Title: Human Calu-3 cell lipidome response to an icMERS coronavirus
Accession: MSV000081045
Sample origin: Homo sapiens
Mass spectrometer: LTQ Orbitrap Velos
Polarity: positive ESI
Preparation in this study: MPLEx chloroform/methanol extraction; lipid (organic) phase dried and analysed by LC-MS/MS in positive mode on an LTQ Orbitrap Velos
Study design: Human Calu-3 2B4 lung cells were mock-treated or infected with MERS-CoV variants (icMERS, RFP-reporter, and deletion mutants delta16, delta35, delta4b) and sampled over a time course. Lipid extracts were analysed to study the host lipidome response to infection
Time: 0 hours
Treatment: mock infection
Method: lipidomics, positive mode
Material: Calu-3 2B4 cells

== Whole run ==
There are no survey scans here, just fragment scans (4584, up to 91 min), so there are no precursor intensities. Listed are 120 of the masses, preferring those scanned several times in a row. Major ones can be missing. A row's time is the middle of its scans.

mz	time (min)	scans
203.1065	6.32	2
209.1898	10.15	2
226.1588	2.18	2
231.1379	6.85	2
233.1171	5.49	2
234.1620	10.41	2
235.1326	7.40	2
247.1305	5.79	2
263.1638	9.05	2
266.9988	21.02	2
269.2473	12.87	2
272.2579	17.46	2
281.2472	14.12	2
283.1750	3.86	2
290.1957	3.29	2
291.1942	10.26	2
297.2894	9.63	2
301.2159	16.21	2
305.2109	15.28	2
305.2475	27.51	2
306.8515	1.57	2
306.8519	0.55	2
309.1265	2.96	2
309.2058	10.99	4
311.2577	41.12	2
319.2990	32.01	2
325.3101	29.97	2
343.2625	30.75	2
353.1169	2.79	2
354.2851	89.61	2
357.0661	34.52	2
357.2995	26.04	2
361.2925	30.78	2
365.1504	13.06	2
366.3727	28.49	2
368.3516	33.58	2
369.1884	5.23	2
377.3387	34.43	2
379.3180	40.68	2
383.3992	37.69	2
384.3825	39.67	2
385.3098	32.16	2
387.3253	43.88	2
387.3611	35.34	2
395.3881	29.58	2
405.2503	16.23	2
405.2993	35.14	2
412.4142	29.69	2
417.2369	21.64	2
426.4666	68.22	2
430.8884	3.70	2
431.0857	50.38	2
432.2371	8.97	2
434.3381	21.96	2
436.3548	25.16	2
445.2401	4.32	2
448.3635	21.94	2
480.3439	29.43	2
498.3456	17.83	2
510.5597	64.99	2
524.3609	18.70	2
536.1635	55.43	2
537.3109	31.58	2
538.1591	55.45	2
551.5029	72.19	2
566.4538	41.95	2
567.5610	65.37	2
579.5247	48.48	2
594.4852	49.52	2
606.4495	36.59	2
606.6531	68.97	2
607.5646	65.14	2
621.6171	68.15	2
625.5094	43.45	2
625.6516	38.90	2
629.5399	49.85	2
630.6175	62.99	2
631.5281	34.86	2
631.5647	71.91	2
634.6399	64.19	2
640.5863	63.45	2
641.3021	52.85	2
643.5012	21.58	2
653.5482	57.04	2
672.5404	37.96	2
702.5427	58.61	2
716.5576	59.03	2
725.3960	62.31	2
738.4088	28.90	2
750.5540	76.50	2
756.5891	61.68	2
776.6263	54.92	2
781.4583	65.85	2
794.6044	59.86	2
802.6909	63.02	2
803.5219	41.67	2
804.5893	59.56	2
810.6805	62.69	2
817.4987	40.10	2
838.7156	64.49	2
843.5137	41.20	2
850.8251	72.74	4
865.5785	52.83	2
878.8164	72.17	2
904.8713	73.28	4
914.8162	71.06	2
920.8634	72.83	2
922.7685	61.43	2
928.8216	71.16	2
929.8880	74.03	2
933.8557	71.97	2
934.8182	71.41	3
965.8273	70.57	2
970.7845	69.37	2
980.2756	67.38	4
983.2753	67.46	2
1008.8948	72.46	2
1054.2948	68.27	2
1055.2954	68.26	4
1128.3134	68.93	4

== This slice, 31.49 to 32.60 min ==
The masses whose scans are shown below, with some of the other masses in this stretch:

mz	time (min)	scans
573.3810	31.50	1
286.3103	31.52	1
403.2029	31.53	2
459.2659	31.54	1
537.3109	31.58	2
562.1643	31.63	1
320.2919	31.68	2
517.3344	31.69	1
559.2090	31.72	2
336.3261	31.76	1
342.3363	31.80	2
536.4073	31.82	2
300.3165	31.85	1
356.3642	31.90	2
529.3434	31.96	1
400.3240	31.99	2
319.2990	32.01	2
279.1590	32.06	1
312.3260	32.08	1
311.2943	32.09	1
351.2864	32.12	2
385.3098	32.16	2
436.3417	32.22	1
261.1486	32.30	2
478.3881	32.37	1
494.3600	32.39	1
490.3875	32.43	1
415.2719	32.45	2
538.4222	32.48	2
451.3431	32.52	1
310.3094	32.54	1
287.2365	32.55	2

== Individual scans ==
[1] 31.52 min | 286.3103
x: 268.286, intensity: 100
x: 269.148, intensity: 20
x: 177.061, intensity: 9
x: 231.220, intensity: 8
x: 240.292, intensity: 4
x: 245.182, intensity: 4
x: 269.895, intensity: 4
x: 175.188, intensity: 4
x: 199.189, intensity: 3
Tentative composition C18H40NO+. Some main peaks are unassigned, so the spectrum may be mixed.

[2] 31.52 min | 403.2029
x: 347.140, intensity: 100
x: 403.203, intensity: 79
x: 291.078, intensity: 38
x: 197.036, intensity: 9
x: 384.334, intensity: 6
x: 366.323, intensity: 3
Tentative composition C23H32O4P+. (p = 0.60).
Annotated peaks:
- 403.203: precursor
- 347.140: C19H24O4P+
- 291.078: C15H16O4P+
- 197.036: C9H10O3P+
Candidates for C23H31O4P [M+H]+, with the chance of each:
- Cc1cc2c(c(C(C)(C)C)c1)OP(=O)(O)Oc1c(cc(C)cc1C(C)(C)C)C2: 26%
- something else: 74%

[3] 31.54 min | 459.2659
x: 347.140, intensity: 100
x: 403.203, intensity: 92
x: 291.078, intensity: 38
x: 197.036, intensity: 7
Tentative composition C27H40O4P+. (p = 0.54).
Annotated peaks:
- 403.203: C23H32O4P+
- 347.140: C19H24O4P+
- 291.078: C15H16O4P+
- 197.036: C9H10O3P+

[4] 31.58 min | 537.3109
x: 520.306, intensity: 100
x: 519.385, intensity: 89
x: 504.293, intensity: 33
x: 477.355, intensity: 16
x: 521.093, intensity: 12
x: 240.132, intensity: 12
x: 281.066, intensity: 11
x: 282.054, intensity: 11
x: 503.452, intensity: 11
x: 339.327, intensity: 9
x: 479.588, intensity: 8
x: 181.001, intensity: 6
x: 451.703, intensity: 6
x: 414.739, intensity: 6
Tentative composition C31H47NaO4P+. This ion alone may not settle the call.

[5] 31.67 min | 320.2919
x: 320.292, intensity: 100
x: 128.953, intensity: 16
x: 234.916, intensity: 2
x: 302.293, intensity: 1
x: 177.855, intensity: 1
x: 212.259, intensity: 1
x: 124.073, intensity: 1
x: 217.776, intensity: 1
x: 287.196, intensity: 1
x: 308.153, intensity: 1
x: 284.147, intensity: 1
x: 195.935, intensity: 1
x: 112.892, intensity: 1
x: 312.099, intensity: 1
Tentative composition C19H39NNaO+. This ion alone may not settle the call.

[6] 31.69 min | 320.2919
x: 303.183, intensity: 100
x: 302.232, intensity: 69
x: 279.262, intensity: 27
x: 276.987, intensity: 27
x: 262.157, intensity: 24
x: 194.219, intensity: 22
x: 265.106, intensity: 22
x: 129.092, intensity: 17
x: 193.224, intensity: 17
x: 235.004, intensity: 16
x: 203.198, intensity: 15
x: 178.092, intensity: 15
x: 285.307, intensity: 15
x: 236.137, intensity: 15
Tentative composition C19H39NNaO+. This ion alone may not settle the call. Some main peaks are unassigned, so the spectrum may be mixed.

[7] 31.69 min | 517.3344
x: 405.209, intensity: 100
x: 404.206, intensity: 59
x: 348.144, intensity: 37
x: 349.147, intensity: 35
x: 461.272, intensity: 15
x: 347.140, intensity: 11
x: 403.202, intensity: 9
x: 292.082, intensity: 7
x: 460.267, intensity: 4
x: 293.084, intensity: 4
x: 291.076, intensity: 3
Tentative composition C31H48O4P+. What was isolated is the M+2 isotope of that ion.

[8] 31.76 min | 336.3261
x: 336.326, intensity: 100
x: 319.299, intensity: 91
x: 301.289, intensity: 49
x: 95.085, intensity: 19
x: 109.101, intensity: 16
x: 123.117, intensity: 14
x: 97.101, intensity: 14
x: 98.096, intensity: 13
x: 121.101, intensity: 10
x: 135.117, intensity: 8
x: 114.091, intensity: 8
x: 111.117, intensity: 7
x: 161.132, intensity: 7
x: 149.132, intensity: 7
Ion formula C22H42NO+; adduct and structure open. (p = 0.99).
Annotated peaks:
- 336.326: precursor
- 319.299: C22H39O+
- 301.289: C22H37+
- 161.132: C12H17+
- 149.132: C11H17+
- 135.117: C10H15+
- 123.117: C9H15+
- 121.101: C9H13+
- 114.091: C6H12NO+
- 111.117: C8H15+
- 109.101: C8H13+
- 98.096: C6H12N+
- 97.101: C7H13+
- 95.085: C7H11+

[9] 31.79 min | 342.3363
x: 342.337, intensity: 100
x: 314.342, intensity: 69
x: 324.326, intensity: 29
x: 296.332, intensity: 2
Ion C21H44NO2+, likely [M+H]+ of C21H43NO2; structure open. (p = 0.89).
Annotated peaks:
- 342.337: precursor
- 324.326: C21H42NO+
- 314.342: C20H44NO+

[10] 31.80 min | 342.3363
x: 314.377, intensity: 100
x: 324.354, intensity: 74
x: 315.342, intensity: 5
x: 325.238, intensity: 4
Tentative composition C21H44NO2+. A better scan would help confirm this. Some main peaks are unassigned, so the spectrum may be mixed.

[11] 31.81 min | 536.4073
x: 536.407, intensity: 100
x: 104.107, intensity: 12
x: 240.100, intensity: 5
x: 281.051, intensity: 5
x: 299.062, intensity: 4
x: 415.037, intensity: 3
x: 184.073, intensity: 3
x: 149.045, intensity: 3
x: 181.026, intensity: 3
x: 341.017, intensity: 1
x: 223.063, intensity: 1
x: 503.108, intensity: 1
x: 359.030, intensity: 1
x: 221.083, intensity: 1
Small ions: 104.107 C5H14NO+. Commonly read as 104.107 (choline), though other structures fit. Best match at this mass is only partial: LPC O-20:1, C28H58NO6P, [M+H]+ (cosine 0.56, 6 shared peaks).

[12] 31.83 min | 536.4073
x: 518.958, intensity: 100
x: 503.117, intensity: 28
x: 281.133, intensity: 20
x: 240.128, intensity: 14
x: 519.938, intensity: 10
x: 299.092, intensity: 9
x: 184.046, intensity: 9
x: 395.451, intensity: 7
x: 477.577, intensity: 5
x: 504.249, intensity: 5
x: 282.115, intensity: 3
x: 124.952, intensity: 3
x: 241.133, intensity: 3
Ion formula C28H59NO6P+; adduct and structure open. A better scan would help confirm this.

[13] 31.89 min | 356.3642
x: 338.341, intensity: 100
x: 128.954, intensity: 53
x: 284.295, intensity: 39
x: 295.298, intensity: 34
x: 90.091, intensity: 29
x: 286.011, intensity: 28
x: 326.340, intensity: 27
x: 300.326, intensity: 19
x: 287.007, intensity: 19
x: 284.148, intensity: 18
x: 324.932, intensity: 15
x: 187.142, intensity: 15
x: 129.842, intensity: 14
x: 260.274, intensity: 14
Small ions: 90.091 C4H12NO+.

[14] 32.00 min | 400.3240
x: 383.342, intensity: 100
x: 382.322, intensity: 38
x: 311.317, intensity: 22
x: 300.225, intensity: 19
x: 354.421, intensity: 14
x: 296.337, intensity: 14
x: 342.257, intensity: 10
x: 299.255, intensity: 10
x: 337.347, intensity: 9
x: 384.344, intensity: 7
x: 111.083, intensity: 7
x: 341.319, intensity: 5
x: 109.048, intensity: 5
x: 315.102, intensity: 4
Ion formula C23H46NO2S+; adduct and structure open. A better scan would help confirm this. Some main peaks are unassigned, so the spectrum may be mixed.

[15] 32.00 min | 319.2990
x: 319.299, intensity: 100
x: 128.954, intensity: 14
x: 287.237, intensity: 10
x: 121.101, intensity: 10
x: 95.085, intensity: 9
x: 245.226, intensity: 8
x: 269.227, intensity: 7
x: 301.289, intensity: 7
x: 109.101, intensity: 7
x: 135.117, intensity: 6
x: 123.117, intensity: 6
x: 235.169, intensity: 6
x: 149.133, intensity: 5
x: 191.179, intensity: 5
Tentative composition C22H39O+. (p = 0.53).
Annotated peaks:
- 319.299: precursor
- 301.289: C22H37+
- 245.226: C18H29+
- 191.179: C14H23+
- 149.133: C11H17+
- 135.117: C10H15+
- 123.117: C9H15+
- 121.101: C9H13+
- 109.101: C8H13+
- 95.085: C7H11+

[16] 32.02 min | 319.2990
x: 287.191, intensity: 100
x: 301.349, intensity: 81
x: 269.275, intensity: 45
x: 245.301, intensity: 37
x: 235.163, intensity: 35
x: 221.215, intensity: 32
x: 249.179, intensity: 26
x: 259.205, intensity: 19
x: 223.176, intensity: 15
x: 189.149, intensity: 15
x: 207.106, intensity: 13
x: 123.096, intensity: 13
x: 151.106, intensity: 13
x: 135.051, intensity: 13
Tentative composition C22H39O+. A better scan would help confirm this. Some main peaks are unassigned, so the spectrum may be mixed.

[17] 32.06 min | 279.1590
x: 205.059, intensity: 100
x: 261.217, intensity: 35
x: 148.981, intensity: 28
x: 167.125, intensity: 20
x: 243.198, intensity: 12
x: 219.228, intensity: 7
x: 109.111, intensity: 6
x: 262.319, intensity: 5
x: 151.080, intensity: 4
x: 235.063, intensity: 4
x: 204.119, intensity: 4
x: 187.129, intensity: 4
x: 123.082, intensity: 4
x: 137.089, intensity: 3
Ion formula C16H23O4+; adduct and structure open. A better scan would help confirm this. Some main peaks are unassigned, so the spectrum may be mixed.

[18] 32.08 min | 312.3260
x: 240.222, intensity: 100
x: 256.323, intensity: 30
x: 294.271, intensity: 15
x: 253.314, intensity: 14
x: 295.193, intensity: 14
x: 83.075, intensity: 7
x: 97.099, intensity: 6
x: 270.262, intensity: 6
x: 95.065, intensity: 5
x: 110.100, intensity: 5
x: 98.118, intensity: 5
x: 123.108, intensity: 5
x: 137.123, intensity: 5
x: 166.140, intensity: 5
Tentative composition C20H42NO+. A better scan would help confirm this. Some main peaks are unassigned, so the spectrum may be mixed.

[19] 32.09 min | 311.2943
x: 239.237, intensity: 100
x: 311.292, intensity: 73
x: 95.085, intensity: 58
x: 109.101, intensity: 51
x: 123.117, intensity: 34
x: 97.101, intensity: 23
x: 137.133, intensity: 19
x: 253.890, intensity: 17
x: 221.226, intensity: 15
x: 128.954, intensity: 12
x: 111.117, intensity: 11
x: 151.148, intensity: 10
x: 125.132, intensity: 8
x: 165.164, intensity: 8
Formula candidates: C20H39O2+ 0.87. Top candidate: [M+H]+ of C20H38O2. If C20H39O2+: peaks explained: 239.237 C16H31O+, 221.226 C16H29+, 165.164 C12H21+, 151.148 C11H19+, 137.133 C10H17+, 125.132 C9H17+, 123.117 C9H15+, 111.117 C8H15+, 109.101 C8H13+, 97.101 C7H13+, 95.085 C7H11+. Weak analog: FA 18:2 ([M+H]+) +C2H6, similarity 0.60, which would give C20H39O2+.

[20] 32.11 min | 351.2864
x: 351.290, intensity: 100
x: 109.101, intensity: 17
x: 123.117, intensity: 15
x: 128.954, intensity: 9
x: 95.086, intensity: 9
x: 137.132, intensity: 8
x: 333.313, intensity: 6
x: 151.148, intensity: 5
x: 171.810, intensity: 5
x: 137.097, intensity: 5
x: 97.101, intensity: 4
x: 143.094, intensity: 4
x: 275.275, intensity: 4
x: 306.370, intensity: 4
Small ions: 151.148 C11H19+, 137.132 C10H17+, 137.097 C9H13O+, 123.117 C9H15+, 109.101 C8H13+, 97.101 C7H13+, 95.086 C7H11+.

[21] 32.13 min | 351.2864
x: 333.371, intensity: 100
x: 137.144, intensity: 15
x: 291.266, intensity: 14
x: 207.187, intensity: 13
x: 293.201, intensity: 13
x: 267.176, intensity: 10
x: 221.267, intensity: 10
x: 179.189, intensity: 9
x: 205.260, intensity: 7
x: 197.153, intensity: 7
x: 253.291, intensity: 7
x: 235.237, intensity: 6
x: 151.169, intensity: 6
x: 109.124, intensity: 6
Tentative composition C20H40NaO3+. This ion alone may not settle the call. Some main peaks are unassigned, so the spectrum may be mixed.

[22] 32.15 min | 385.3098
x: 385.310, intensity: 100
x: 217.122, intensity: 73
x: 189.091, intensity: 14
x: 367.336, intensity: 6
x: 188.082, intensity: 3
Formula candidates: C26H41O2+ 0.68. If C26H41O2+: assigned product ions: 217.122 C14H17O2+, 189.091 C12H13O2+.

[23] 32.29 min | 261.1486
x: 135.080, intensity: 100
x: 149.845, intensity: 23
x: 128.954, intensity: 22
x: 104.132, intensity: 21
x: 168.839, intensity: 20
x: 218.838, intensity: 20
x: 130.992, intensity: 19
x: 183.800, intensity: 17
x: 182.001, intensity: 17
Tentative composition C16H21O3+. A better scan would help confirm this.

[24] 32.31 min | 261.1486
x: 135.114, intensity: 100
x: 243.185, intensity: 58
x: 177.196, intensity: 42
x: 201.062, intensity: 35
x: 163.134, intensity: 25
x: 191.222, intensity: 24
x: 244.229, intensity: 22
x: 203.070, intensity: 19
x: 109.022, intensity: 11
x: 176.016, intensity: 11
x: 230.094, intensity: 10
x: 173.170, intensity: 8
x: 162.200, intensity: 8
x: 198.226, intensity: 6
Ion formula C16H21O3+; adduct and structure open. A better scan would help confirm this. Some main peaks are unassigned, so the spectrum may be mixed.

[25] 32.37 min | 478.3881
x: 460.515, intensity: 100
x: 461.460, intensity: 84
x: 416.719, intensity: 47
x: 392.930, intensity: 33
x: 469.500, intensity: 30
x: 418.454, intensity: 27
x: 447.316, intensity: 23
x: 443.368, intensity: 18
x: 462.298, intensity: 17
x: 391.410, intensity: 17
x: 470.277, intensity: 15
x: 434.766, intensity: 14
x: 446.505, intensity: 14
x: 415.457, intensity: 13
Tentative composition C29H52NO4+. Some main peaks are unassigned, so the spectrum may be mixed.

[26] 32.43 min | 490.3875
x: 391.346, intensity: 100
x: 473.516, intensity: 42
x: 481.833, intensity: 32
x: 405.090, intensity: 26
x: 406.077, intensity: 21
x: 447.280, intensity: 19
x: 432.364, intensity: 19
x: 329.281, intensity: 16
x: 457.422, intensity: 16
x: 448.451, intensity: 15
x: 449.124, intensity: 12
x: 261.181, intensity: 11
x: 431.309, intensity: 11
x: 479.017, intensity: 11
Tentative composition C30H52NO4+. A better scan would help confirm this.

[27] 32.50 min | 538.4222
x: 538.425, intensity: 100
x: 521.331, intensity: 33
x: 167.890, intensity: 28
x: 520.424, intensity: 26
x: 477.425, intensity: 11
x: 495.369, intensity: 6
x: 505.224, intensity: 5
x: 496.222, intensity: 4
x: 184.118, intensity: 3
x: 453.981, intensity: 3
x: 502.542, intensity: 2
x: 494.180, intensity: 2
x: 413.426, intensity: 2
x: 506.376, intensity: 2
Ion formula C28H61NO6P+; adduct and structure open. A better scan would help confirm this.

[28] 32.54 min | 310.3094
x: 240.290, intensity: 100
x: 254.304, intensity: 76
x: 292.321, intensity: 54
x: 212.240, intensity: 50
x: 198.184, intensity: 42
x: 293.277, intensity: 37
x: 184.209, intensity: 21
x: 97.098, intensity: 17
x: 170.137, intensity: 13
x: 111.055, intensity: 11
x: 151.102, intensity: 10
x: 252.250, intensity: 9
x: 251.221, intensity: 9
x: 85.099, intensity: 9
Ion formula C20H40NO+; adduct and structure open. A better scan would help confirm this. Some main peaks are unassigned, so the spectrum may be mixed.

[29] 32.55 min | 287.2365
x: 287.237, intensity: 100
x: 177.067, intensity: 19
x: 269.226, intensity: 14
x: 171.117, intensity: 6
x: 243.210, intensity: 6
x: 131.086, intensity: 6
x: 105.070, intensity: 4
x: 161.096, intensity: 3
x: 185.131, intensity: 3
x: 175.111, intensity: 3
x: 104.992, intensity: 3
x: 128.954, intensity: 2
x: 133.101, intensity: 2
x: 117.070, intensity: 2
Ion formula C20H31O+; adduct and structure open. (p = 1.00).
Annotated peaks:
- 287.237: precursor
- 269.226: C20H29+
- 243.210: C18H27+
- 175.111: C12H15O+
- 171.117: C13H15+
- 161.096: C11H13O+
- 133.101: C10H13+
- 131.086: C10H11+
- 117.070: C9H9+
- 105.070: C8H9+

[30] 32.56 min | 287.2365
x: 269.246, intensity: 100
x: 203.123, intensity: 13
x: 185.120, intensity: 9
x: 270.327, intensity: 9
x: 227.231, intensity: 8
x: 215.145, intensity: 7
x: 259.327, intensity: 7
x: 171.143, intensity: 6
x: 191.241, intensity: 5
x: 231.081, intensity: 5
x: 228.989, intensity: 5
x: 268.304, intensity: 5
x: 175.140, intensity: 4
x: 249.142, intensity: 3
Ion formula C20H31O+; adduct and structure open. A better scan would help confirm this. Some main peaks are unassigned, so the spectrum may be mixed.

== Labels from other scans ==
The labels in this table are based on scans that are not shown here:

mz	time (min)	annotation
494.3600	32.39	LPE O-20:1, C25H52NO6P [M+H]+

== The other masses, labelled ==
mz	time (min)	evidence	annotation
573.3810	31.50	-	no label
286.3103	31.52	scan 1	tentatively C18H40NO+ (the spectrum may be mixed)
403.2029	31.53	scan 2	tentatively C23H32O4P+
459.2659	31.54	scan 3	tentatively C27H40O4P+
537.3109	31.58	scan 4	tentatively C31H47NaO4P+
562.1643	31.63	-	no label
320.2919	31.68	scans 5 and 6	tentatively C19H39NNaO+
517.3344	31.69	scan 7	perhaps an isotope peak of C31H48O4P+
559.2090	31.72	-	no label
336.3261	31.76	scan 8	C22H42NO+
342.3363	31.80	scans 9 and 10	probably C21H43NO2 [M+H]+
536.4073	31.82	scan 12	probably C28H59NO6P+
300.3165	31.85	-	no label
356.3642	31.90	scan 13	no label
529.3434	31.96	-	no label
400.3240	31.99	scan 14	probably C23H46NO2S+ (the spectrum may be mixed)
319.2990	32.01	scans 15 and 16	tentatively C22H39O+
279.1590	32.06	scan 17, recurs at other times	probably C16H23O4+ (the spectrum may be mixed) (perhaps background, or a peak's tail)
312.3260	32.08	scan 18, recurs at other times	tentatively C20H42NO+ (the spectrum may be mixed) (perhaps background, or a peak's tail)
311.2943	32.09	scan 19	no label
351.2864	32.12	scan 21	tentatively C20H40NaO3+ (the spectrum may be mixed)
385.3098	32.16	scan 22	no label
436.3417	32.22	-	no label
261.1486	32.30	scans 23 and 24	tentatively C16H21O3+
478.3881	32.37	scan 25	tentatively C29H52NO4+ (the spectrum may be mixed)
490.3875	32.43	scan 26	tentatively C30H52NO4+
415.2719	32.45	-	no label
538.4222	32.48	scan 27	probably C28H61NO6P+
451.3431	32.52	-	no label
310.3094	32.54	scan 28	probably C20H40NO+ (the spectrum may be mixed)
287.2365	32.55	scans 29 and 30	C20H31O+